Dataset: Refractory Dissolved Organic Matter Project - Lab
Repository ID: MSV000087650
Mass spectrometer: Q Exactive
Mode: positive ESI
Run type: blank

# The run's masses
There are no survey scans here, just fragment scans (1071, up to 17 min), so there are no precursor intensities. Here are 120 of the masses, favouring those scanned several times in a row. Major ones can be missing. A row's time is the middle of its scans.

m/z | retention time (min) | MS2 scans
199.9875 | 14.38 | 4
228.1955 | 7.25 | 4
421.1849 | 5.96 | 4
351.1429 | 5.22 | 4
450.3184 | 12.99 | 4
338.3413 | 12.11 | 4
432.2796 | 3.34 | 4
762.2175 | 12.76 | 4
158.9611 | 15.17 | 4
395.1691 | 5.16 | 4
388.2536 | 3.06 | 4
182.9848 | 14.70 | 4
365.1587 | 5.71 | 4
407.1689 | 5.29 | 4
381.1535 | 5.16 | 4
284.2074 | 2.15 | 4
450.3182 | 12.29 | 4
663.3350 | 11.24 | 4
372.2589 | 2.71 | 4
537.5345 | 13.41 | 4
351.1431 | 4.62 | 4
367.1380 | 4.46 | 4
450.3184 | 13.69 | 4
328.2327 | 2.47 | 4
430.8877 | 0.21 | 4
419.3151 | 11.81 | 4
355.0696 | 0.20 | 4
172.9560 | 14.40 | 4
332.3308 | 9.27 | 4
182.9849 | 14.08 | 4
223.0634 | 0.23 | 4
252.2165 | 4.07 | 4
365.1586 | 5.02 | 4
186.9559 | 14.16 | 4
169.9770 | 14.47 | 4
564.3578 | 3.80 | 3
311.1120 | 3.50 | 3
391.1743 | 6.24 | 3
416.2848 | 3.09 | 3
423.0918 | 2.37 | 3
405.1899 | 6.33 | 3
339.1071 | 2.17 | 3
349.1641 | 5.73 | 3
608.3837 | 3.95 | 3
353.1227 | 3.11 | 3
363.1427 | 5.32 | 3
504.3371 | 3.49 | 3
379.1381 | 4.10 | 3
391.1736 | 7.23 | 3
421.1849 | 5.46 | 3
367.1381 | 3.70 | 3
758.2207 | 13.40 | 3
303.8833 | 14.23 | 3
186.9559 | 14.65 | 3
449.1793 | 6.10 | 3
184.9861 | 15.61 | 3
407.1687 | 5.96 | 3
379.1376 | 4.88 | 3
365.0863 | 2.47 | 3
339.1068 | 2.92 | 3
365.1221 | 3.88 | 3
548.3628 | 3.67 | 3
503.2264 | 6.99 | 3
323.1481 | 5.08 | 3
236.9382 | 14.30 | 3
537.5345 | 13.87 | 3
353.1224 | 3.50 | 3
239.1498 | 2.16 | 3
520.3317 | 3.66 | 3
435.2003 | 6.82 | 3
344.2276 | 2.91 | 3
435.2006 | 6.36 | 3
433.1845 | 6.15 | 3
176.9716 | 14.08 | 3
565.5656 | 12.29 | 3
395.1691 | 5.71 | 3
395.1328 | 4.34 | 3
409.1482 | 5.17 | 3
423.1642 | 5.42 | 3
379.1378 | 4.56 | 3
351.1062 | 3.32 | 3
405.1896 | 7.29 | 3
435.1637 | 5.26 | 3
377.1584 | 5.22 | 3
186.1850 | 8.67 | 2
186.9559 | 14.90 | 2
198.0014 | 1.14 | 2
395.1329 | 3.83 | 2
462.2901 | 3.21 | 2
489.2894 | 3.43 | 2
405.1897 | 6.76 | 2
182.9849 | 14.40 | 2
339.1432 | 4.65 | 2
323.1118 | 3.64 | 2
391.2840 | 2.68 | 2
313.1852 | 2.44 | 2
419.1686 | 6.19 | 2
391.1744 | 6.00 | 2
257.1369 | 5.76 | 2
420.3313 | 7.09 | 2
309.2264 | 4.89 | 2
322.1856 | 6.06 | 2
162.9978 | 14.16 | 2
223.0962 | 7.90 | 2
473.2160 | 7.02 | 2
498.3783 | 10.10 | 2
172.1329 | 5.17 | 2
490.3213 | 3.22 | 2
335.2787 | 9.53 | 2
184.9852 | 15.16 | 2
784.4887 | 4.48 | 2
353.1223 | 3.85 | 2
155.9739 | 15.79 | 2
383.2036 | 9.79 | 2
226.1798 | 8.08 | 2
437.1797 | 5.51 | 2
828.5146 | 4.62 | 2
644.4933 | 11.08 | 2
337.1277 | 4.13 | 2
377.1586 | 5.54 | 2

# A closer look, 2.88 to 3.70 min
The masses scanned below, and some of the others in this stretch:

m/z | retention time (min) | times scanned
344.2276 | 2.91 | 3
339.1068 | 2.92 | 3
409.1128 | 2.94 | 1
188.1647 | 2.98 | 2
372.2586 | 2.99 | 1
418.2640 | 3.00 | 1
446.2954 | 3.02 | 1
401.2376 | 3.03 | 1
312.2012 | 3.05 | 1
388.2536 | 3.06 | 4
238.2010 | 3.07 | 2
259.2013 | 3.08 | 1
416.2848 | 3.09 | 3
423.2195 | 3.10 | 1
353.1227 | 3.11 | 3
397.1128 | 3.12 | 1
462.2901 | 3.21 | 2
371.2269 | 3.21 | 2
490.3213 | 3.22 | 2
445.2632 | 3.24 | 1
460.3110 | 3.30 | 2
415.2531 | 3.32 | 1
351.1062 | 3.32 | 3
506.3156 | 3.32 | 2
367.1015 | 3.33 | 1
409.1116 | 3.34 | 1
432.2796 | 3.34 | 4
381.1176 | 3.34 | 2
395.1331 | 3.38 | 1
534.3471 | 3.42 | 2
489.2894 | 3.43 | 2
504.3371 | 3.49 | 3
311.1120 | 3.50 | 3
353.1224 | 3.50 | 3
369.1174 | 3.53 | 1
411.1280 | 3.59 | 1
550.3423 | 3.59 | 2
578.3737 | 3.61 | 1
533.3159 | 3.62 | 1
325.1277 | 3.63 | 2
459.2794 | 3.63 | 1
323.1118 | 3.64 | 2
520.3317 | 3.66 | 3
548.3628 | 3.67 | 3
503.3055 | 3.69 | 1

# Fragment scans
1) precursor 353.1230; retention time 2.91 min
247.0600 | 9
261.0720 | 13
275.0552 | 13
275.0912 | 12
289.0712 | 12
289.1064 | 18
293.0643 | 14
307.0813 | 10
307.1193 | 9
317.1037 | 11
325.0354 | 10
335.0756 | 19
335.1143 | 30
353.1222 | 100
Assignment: Likely formula C17H20O8 ([M+H]+, ion C17H21O8+).

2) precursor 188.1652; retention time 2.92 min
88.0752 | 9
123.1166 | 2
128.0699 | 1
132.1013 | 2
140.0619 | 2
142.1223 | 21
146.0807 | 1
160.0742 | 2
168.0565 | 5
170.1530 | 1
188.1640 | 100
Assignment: Neutral losses: C2H6O to 142.1223, C4H8 to 132.1013. Fragments with one fitting formula: 142.1223 C8H16NO+, 132.1013 C6H14NO2+, 88.0752 C4H10NO+. No formula scored well. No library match.

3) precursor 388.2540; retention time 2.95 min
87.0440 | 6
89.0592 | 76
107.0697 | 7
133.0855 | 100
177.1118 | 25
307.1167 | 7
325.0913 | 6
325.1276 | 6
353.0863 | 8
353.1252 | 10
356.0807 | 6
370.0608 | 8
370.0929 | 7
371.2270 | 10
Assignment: Likely Octaethylene glycol, OCCOCCOCCOCCOCCOCCOCCOCCO (C16H34O9, [M+NH4]+).
Peak assignments:
87.0440 C4H7O2+
89.0592 C4H9O2+
107.0697 C4H11O3+
133.0855 C6H13O3+
177.1118 C8H17O4+
371.2270 C16H35O9+ (loss of NH3)
Ranked candidates for C16H34O9 [M+NH4]+:
Octaethylene glycol, OCCOCCOCCOCCOCCOCCOCCOCCO: 0.88
other: 0.12

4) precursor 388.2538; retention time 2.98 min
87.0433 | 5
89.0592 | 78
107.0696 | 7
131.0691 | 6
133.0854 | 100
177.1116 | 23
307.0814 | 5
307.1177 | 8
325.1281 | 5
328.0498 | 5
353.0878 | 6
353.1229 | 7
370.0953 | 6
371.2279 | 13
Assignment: Likely Octaethylene glycol, OCCOCCOCCOCCOCCOCCOCCOCCO (C16H34O9, [M+NH4]+). Class: Organooxygen compounds.
Peak assignments:
87.0433 C4H7O2+
89.0592 C4H9O2+
107.0696 C4H11O3+
131.0691 C6H11O3+
133.0854 C6H13O3+
177.1116 C8H17O4+
Ranked candidates for C16H34O9 [M+NH4]+:
Octaethylene glycol, OCCOCCOCCOCCOCCOCCOCCOCCO: 0.89
other: 0.11

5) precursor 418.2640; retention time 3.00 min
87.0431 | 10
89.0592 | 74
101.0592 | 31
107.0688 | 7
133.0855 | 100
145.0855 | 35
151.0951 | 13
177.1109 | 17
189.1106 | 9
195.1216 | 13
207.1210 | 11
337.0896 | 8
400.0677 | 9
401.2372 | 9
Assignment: Likely formula C17H36O10 ([M+NH4]+, ion C17H40NO10+). Class: Glycerolipids.
Peak assignments:
87.0431 C4H7O2+
89.0592 C4H9O2+
101.0592 C5H9O2+
133.0855 C6H13O3+
145.0855 C7H13O3+
151.0951 C6H15O4+
177.1109 C8H17O4+
189.1106 C9H17O4+
195.1216 C8H19O5+
207.1210 C9H19O5+
401.2372 C17H37O10+ (loss of NH3)
Ranked candidates for C17H36O10 [M+NH4]+:
OCCOCCOCCOCCOCCOCC(O)COCCOCCO (in silico): 0.08
OCCOCCOCCOCCOCC(O)COCCOCCOCCO (in silico): 0.07
other: 0.85

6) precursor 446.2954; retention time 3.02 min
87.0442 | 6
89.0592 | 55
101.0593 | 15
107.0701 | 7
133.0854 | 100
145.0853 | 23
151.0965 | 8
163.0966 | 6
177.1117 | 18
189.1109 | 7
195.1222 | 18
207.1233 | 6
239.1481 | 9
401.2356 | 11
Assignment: Likely formula C19H40O10 ([M+NH4]+, ion C19H44NO10+).
Peak assignments:
87.0442 C4H7O2+
89.0592 C4H9O2+
101.0593 C5H9O2+
107.0701 C4H11O3+
133.0854 C6H13O3+
145.0853 C7H13O3+
151.0965 C6H15O4+
163.0966 C7H15O4+
177.1117 C8H17O4+
189.1109 C9H17O4+
195.1222 C8H19O5+
239.1481 C10H23O6+
401.2356 C17H37O10+ (loss of C2H7N)

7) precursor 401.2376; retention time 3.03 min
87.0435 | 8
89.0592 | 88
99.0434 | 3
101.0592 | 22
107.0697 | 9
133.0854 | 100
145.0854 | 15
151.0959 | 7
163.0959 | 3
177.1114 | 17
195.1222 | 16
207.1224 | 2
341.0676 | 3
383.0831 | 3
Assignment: Elutes with scan 5, and together they fit one molecule, C17H36O10, as [M+NH4]+ there and [M+H]+ here. The ion is then C17H37O10+.
Peak assignments:
87.0435 C4H7O2+
89.0592 C4H9O2+
101.0592 C5H9O2+
107.0697 C4H11O3+
133.0854 C6H13O3+
145.0854 C7H13O3+
151.0959 C6H15O4+
177.1114 C8H17O4+
195.1222 C8H19O5+
Ranked candidates for C17H36O10 [M+H]+:
OCCOCCOCCOCCOCC(O)COCCOCCOCCO (in silico): 0.08
OCCOCCOCCOCCOCC(CO)OCCOCCOCCO (in silico): 0.03
other: 0.89

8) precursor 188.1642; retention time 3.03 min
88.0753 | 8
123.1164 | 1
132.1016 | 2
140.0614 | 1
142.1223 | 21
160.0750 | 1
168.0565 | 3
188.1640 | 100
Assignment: Likely formula C10H21NO2 ([M+H]+, ion C10H22NO2+).
Peak assignments:
88.0753 C4H10NO+ (loss of C6H12O)
123.1164 C9H15+
132.1016 C6H14NO2+ (loss of C4H8)
142.1223 C8H16NO+ (loss of C2H6O)
188.1640 C10H22NO2+ precursor

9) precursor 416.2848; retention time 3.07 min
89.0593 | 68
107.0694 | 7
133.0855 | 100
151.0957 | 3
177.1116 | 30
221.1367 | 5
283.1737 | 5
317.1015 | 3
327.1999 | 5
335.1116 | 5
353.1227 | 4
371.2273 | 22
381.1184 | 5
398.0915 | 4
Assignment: Likely formula C18H38O9 ([M+NH4]+, ion C18H42NO9+). Class: Organooxygen compounds.
Peak assignments:
89.0593 C4H9O2+
107.0694 C4H11O3+
133.0855 C6H13O3+
177.1116 C8H17O4+
221.1367 C10H21O5+
283.1737 C12H27O7+ (loss of C6H15NO2)
327.1999 C14H31O8+ (loss of C4H11NO)
Ranked candidates for C18H38O9 [M+NH4]+:
3,6,9,12,15,18,21,24-octaoxahexacosan-1-ol, CCOCCOCCOCCOCCOCCOCCOCCOCCO: 0.41
other: 0.59

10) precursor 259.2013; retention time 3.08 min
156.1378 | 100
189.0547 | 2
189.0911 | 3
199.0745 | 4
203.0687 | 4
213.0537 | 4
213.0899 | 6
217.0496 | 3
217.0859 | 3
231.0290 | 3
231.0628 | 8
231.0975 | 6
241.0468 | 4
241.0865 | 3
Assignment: Tentative composition C13H27N2O3+.
Peak assignments:
156.1378 C9H18NO+ (loss of C4H9NO2)

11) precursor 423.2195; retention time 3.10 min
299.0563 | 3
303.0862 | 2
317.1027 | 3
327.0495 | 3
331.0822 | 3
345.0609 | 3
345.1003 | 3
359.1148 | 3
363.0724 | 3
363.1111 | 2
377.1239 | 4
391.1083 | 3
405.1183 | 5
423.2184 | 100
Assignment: The ion is C17H36NaO10+. Another ion of the same compound would help confirm this.

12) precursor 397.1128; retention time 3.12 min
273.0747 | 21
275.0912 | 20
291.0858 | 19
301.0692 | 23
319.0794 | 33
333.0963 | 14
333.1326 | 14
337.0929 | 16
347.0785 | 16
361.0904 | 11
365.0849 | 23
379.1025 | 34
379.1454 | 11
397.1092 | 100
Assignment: Tentative composition C18H21O10+.

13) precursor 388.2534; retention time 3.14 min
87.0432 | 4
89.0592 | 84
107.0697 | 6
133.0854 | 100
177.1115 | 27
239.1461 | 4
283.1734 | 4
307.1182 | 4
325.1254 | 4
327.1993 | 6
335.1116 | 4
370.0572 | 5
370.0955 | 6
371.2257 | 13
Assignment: Likely Octaethylene glycol, OCCOCCOCCOCCOCCOCCOCCOCCO (C16H34O9, [M+NH4]+).
Peak assignments:
89.0592 C4H9O2+
107.0697 C4H11O3+
133.0854 C6H13O3+
177.1115 C8H17O4+
327.1993 C14H31O8+ (loss of C2H7NO)
371.2257 C16H35O9+ (loss of NH3)
Ranked candidates for C16H34O9 [M+NH4]+:
Octaethylene glycol, OCCOCCOCCOCCOCCOCCOCCOCCO: 0.88
other: 0.12

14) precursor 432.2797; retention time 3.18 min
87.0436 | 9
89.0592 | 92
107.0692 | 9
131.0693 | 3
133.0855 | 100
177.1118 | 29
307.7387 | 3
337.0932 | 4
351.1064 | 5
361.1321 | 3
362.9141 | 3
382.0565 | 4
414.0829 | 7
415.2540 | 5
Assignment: Likely Nonaethylene glycol, OCCOCCOCCOCCOCCOCCOCCOCCOCCO (C18H38O10, [M+NH4]+). Class: Organooxygen compounds.
Peak assignments:
87.0436 C4H7O2+
89.0592 C4H9O2+
107.0692 C4H11O3+
133.0855 C6H13O3+
177.1118 C8H17O4+
Ranked candidates for C18H38O10 [M+NH4]+:
Nonaethylene glycol, OCCOCCOCCOCCOCCOCCOCCOCCOCCO: 0.85
other: 0.15

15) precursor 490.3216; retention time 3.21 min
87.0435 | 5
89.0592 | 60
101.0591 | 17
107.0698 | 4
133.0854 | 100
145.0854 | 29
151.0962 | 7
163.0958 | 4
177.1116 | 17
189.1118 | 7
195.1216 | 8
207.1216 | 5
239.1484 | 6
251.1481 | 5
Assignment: Likely formula C21H44O11 ([M+NH4]+, ion C21H48NO11+).
Peak assignments:
87.0435 C4H7O2+
89.0592 C4H9O2+
101.0591 C5H9O2+
107.0698 C4H11O3+
133.0854 C6H13O3+
145.0854 C7H13O3+
151.0962 C6H15O4+
177.1116 C8H17O4+
189.1118 C9H17O4+
195.1216 C8H19O5+
207.1216 C9H19O5+
239.1484 C10H23O6+
251.1481 C11H23O6+

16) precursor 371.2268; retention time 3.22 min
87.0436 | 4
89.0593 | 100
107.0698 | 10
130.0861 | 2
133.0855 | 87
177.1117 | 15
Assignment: Octaethylene glycol, OCCOCCOCCOCCOCCOCCOCCOCCO; C16H34O9, [M+H]+. No standard was run. Class: Organooxygen compounds.
Peak assignments:
87.0436 C4H7O2+
89.0593 C4H9O2+
107.0698 C4H11O3+
133.0855 C6H13O3+
177.1117 C8H17O4+ (loss of C8H18O5)
Ranked candidates for C16H34O9 [M+H]+:
Octaethylene glycol, OCCOCCOCCOCCOCCOCCOCCOCCO: 0.92
other: 0.08

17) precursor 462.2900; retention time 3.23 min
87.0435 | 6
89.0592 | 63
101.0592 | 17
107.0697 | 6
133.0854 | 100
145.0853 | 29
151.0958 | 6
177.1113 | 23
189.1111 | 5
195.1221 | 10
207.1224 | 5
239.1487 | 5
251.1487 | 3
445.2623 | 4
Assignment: Level 3: related to the [M+NH4]+ ion of undecaethylene glycol, OCCOCCOCCOCCOCCOCCOCCOCCOCCOCCOCCO, with -C3H6O (-58.0419 Da). Formula C19H40O11, [M+NH4]+. The scaffold is a hypothesis.
Peak assignments:
87.0435 C4H7O2+
89.0592 C4H9O2+
133.0854 C6H13O3+
177.1113 C8H17O4+
445.2623 C19H41O11+ (loss of NH3)

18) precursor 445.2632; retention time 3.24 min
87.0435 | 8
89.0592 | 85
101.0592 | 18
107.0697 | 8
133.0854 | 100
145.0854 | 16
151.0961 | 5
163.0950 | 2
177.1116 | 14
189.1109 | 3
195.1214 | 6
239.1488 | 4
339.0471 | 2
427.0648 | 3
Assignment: Comes out with scan 17, and together they fit one molecule, C19H40O11, as [M+NH4]+ there and [M+H]+ here. So this ion is probably C19H41O11+.
Peak assignments:
87.0435 C4H7O2+
89.0592 C4H9O2+
101.0592 C5H9O2+
107.0697 C4H11O3+
133.0854 C6H13O3+
145.0854 C7H13O3+
151.0961 C6H15O4+
177.1116 C8H17O4+
195.1214 C8H19O5+
239.1488 C10H23O6+

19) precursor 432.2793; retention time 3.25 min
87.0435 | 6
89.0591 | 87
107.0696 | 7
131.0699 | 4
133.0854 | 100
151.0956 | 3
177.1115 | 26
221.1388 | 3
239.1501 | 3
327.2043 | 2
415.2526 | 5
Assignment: Likely Nonaethylene glycol, OCCOCCOCCOCCOCCOCCOCCOCCOCCO (C18H38O10, [M+NH4]+). Class: Organooxygen compounds.
Peak assignments:
87.0435 C4H7O2+
89.0591 C4H9O2+
107.0696 C4H11O3+
133.0854 C6H13O3+
177.1115 C8H17O4+
415.2526 C18H39O10+ (loss of NH3)
Ranked candidates for C18H38O10 [M+NH4]+:
Nonaethylene glycol, OCCOCCOCCOCCOCCOCCOCCOCCOCCO: 0.88
other: 0.12

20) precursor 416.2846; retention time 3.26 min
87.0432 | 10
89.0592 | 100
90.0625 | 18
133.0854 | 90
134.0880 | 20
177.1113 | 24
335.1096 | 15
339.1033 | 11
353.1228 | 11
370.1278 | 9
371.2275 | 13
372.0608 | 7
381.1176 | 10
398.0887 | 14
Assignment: Likely formula C18H38O9 ([M+NH4]+, ion C18H42NO9+). Class: Organooxygen compounds. A better scan would help confirm this.
Peak assignments:
87.0432 C4H7O2+
89.0592 C4H9O2+
133.0854 C6H13O3+
177.1113 C8H17O4+
Ranked candidates for C18H38O9 [M+NH4]+:
3,6,9,12,15,18,21,24-octaoxahexacosan-1-ol, CCOCCOCCOCCOCCOCCOCCOCCOCCO: 0.35
OCCOCCOCCOCCCCOCCOCCOCCOCCO: 0.04
other: 0.61

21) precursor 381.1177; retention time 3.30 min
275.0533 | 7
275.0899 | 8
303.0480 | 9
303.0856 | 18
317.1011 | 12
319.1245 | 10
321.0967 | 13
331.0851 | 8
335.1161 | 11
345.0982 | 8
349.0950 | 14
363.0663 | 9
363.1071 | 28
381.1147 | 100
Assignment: Neutral losses: H2O to 363.1071, C2H4O2 to 321.0967, CH2O2 + H2O to 317.1011. No formula scored well. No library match.

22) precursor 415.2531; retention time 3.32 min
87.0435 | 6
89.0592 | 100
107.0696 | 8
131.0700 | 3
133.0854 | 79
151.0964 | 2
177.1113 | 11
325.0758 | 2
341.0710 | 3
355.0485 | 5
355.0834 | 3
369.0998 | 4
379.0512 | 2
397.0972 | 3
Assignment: Elutes with scan 14, and the two masses fit one molecule, C18H38O10, as [M+NH4]+ there and [M+H]+ here. Nonaethylene glycol, OCCOCCOCCOCCOCCOCCOCCOCCOCCO; C18H38O10, [M+H]+. No standard was run. Class: Organooxygen compounds.
Peak assignments:
87.0435 C4H7O2+
89.0592 C4H9O2+
107.0696 C4H11O3+
133.0854 C6H13O3+
177.1113 C8H17O4+
Ranked candidates for C18H38O10 [M+H]+:
Nonaethylene glycol, OCCOCCOCCOCCOCCOCCOCCOCCOCCO: 0.90
other: 0.10

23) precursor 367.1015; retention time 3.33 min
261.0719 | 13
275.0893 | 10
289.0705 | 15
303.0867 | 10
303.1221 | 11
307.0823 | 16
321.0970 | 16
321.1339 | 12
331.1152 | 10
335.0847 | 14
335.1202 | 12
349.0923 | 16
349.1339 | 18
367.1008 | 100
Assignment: Tentative composition C17H19O9+.

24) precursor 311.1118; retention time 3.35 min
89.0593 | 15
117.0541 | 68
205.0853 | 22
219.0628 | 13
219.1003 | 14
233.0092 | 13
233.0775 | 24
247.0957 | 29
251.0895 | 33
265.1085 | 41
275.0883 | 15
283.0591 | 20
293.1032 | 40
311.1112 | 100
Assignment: Tentative composition C15H19O7+. The call may need more than this one scan.
Peak assignments:
89.0593 C4H9O2+
117.0541 C5H9O3+ (loss of C10H10O4)
205.0853 C12H13O3+ (loss of C3H6O4)
219.1003 C13H15O3+ (loss of C2H4O4)
247.0957 C14H15O4+ (loss of CH2O2 + H2O)
251.0895 C13H15O5+ (loss of C2H4O2)
311.1112 C15H19O7+ precursor

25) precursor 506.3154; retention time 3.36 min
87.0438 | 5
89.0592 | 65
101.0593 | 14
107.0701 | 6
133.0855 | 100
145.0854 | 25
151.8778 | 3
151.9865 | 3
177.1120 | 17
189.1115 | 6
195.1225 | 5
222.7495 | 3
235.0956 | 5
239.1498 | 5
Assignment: Likely formula C21H44O12 ([M+NH4]+, ion C21H48NO12+).
Peak assignments:
87.0438 C4H7O2+
89.0592 C4H9O2+
101.0593 C5H9O2+
107.0701 C4H11O3+
133.0855 C6H13O3+
145.0854 C7H13O3+
177.1120 C8H17O4+
189.1115 C9H17O4+
195.1225 C8H19O5+
235.0956 C13H15O4+
Ranked candidates for C21H44O12 [M+NH4]+:
OCCOCCOCCOCCOCCOCC(O)COCCOCCOCCOCCO (in silico): 0.06
OCCOCCOCCOCCOCCOCCOCC(O)COCCOCCOCCO (in silico): 0.06
other: 0.88

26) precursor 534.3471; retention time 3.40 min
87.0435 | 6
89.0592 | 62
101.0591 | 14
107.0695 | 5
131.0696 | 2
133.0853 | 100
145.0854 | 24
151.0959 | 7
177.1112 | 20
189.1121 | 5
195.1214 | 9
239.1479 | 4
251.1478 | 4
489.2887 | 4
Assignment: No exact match. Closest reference: undecaethylene glycol, OCCOCCOCCOCCOCCOCCOCCOCCOCCOCCOCCO ([M+NH4]+ 520.3328), shifted by +14.0157 (+CH2). So [M+NH4]+ of C23H48O12. The link is tentative.
Peak assignments:
87.0435 C4H7O2+
89.0592 C4H9O2+
101.0591 C5H9O2+
131.0696 C6H11O3+
133.0853 C6H13O3+
145.0854 C7H13O3+
177.1112 C8H17O4+
189.1121 C9H17O4+

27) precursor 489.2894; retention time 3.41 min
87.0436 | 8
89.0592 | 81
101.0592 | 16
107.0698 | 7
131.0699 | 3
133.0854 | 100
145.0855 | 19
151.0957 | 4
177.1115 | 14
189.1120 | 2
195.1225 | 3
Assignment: The ion is C21H45O12+.
Peak assignments:
87.0436 C4H7O2+
89.0592 C4H9O2+
101.0592 C5H9O2+
107.0698 C4H11O3+
133.0854 C6H13O3+
145.0855 C7H13O3+
151.0957 C6H15O4+
177.1115 C8H17O4+

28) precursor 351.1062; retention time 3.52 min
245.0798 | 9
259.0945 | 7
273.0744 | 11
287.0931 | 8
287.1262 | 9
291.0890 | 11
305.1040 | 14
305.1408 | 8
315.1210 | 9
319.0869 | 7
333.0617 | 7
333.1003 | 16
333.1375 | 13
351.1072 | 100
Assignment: Tentative composition C17H19O8+. Another ion of the same compound would help confirm this.

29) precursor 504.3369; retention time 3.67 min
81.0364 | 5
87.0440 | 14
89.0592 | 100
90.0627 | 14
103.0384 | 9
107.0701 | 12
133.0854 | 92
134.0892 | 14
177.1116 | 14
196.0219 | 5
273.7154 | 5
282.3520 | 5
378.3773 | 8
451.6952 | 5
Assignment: [M+NH4]+ of C22H46O11; best candidate, uncertain: CCOCCOCCOCCOCCOCCOCCOCCOCCOCCOCCO. Class: Organooxygen compounds. A better scan would help confirm this.
Peak assignments:
87.0440 C4H7O2+
89.0592 C4H9O2+
103.0384 C4H7O3+
107.0701 C4H11O3+
133.0854 C6H13O3+
177.1116 C8H17O4+
Ranked candidates for C22H46O11 [M+NH4]+:
CCOCCOCCOCCOCCOCCOCCOCCOCCOCCOCCO: 0.58
OCCOCCOCCOCCOCCCCOCCOCCOCCOCCOCCO: 0.03
other: 0.39

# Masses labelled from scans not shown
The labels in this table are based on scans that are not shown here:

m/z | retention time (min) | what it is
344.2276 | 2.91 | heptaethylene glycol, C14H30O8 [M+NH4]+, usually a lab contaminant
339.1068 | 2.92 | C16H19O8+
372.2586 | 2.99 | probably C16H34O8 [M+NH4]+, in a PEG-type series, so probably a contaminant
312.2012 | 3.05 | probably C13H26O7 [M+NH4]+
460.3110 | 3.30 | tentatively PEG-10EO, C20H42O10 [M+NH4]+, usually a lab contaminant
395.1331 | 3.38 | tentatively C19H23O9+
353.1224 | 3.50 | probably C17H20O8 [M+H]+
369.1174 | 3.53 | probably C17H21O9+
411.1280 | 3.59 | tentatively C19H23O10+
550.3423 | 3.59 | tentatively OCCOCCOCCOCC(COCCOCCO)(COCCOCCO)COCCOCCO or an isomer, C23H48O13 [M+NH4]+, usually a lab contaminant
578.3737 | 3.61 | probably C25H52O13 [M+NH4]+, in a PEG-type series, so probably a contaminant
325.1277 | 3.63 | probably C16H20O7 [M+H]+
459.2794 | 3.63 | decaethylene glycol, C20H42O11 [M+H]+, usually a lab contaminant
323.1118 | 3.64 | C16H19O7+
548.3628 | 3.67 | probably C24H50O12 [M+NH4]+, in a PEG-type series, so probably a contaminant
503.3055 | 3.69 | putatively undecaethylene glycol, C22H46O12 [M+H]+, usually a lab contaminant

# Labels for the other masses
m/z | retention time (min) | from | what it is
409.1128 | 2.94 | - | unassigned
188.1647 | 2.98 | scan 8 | probably C10H21NO2 [M+H]+
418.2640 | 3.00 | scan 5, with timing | probably [M+NH4]+ of the molecule that gives 401.2376 (C17H36O10), in a PEG-type series, so probably a contaminant
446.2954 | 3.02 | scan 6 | probably C19H40O10 [M+NH4]+, in a PEG-type series, so probably a contaminant
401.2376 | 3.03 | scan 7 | probably C17H36O10 [M+H]+, in a PEG-type series, so probably a contaminant
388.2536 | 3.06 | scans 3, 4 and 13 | likely Octaethylene glycol, C16H34O9 [M+NH4]+, usually a lab contaminant
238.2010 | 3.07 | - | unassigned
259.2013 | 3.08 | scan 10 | tentatively C13H27N2O3+
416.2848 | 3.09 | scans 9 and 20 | probably C18H38O9 [M+NH4]+, in a PEG-type series, so probably a contaminant
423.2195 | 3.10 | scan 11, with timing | probably [M+Na]+ of the molecule that gives 401.2376 (C17H36O10), in a PEG-type series, so probably a contaminant
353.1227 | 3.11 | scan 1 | probably C17H20O8 [M+H]+
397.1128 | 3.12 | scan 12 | tentatively C18H21O10+
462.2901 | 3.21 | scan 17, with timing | probably [M+NH4]+ of the molecule that gives 445.2632 (C19H40O11), in a PEG-type series, so probably a contaminant
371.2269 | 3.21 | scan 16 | Octaethylene glycol, C16H34O9 [M+H]+, usually a lab contaminant
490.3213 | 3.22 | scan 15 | probably C21H44O11 [M+NH4]+, in a PEG-type series, so probably a contaminant
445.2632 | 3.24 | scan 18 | probably C19H40O11 [M+H]+, in a PEG-type series, so probably a contaminant
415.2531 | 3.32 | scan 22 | Nonaethylene glycol, C18H38O10 [M+H]+, usually a lab contaminant
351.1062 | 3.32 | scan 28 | tentatively C17H19O8+
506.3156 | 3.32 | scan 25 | probably C21H44O12 [M+NH4]+, in a PEG-type series, so probably a contaminant
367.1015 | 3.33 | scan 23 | tentatively C17H19O9+
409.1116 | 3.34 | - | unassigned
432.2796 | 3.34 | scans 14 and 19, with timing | probably [M+NH4]+ of the molecule that gives 415.2531 (Nonaethylene glycol), usually a lab contaminant
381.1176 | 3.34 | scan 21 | unassigned
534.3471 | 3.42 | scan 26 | probably C23H48O12 [M+NH4]+, in a PEG-type series, so probably a contaminant
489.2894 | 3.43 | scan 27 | C21H45O12+, in a PEG-type series, so probably a contaminant
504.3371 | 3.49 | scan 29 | tentatively CCOCCOCCOCCOCCOCCOCCOCCOCCOCCOCCO, C22H46O11 [M+NH4]+, usually a lab contaminant
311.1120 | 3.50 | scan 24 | tentatively C15H19O7+
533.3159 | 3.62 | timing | probably [M+H]+ of the molecule that gives 550.3423 (tentatively OCCOCCOCCOCC(COCCOCCO)(COCCOCCO)COCCOCCO or an isomer), usually a lab contaminant
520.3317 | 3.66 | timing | probably [M+NH4]+ of the molecule that gives 503.3055 (putatively undecaethylene glycol), usually a lab contaminant

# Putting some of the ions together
- At 3.03 min, 3 masses probably come from one molecule, C17H36O10, in a PEG-type series, so probably a contaminant: 401.2376 [M+H]+, 423.2195 [M+Na]+ and 418.2640 [M+NH4]+.
- At 3.24 min, 2 masses probably come from one molecule, C19H40O11, in a PEG-type series, so probably a contaminant: 445.2632 [M+H]+ and 462.2901 [M+NH4]+.
- At 3.32 min, 2 masses probably come from one molecule, Nonaethylene glycol (C18H38O10), usually a lab contaminant: 415.2531 [M+H]+ and 432.2796 [M+NH4]+.
- At 3.59 min, 2 masses probably come from one molecule, tentatively OCCOCCOCCOCC(COCCOCCO)(COCCOCCO)COCCOCCO or an isomer (C23H48O13), usually a lab contaminant: 550.3423 [M+NH4]+ and 533.3159 [M+H]+.
- At 3.69 min, 2 masses probably come from one molecule, putatively undecaethylene glycol (C22H46O12), usually a lab contaminant: 503.3055 [M+H]+ and 520.3317 [M+NH4]+.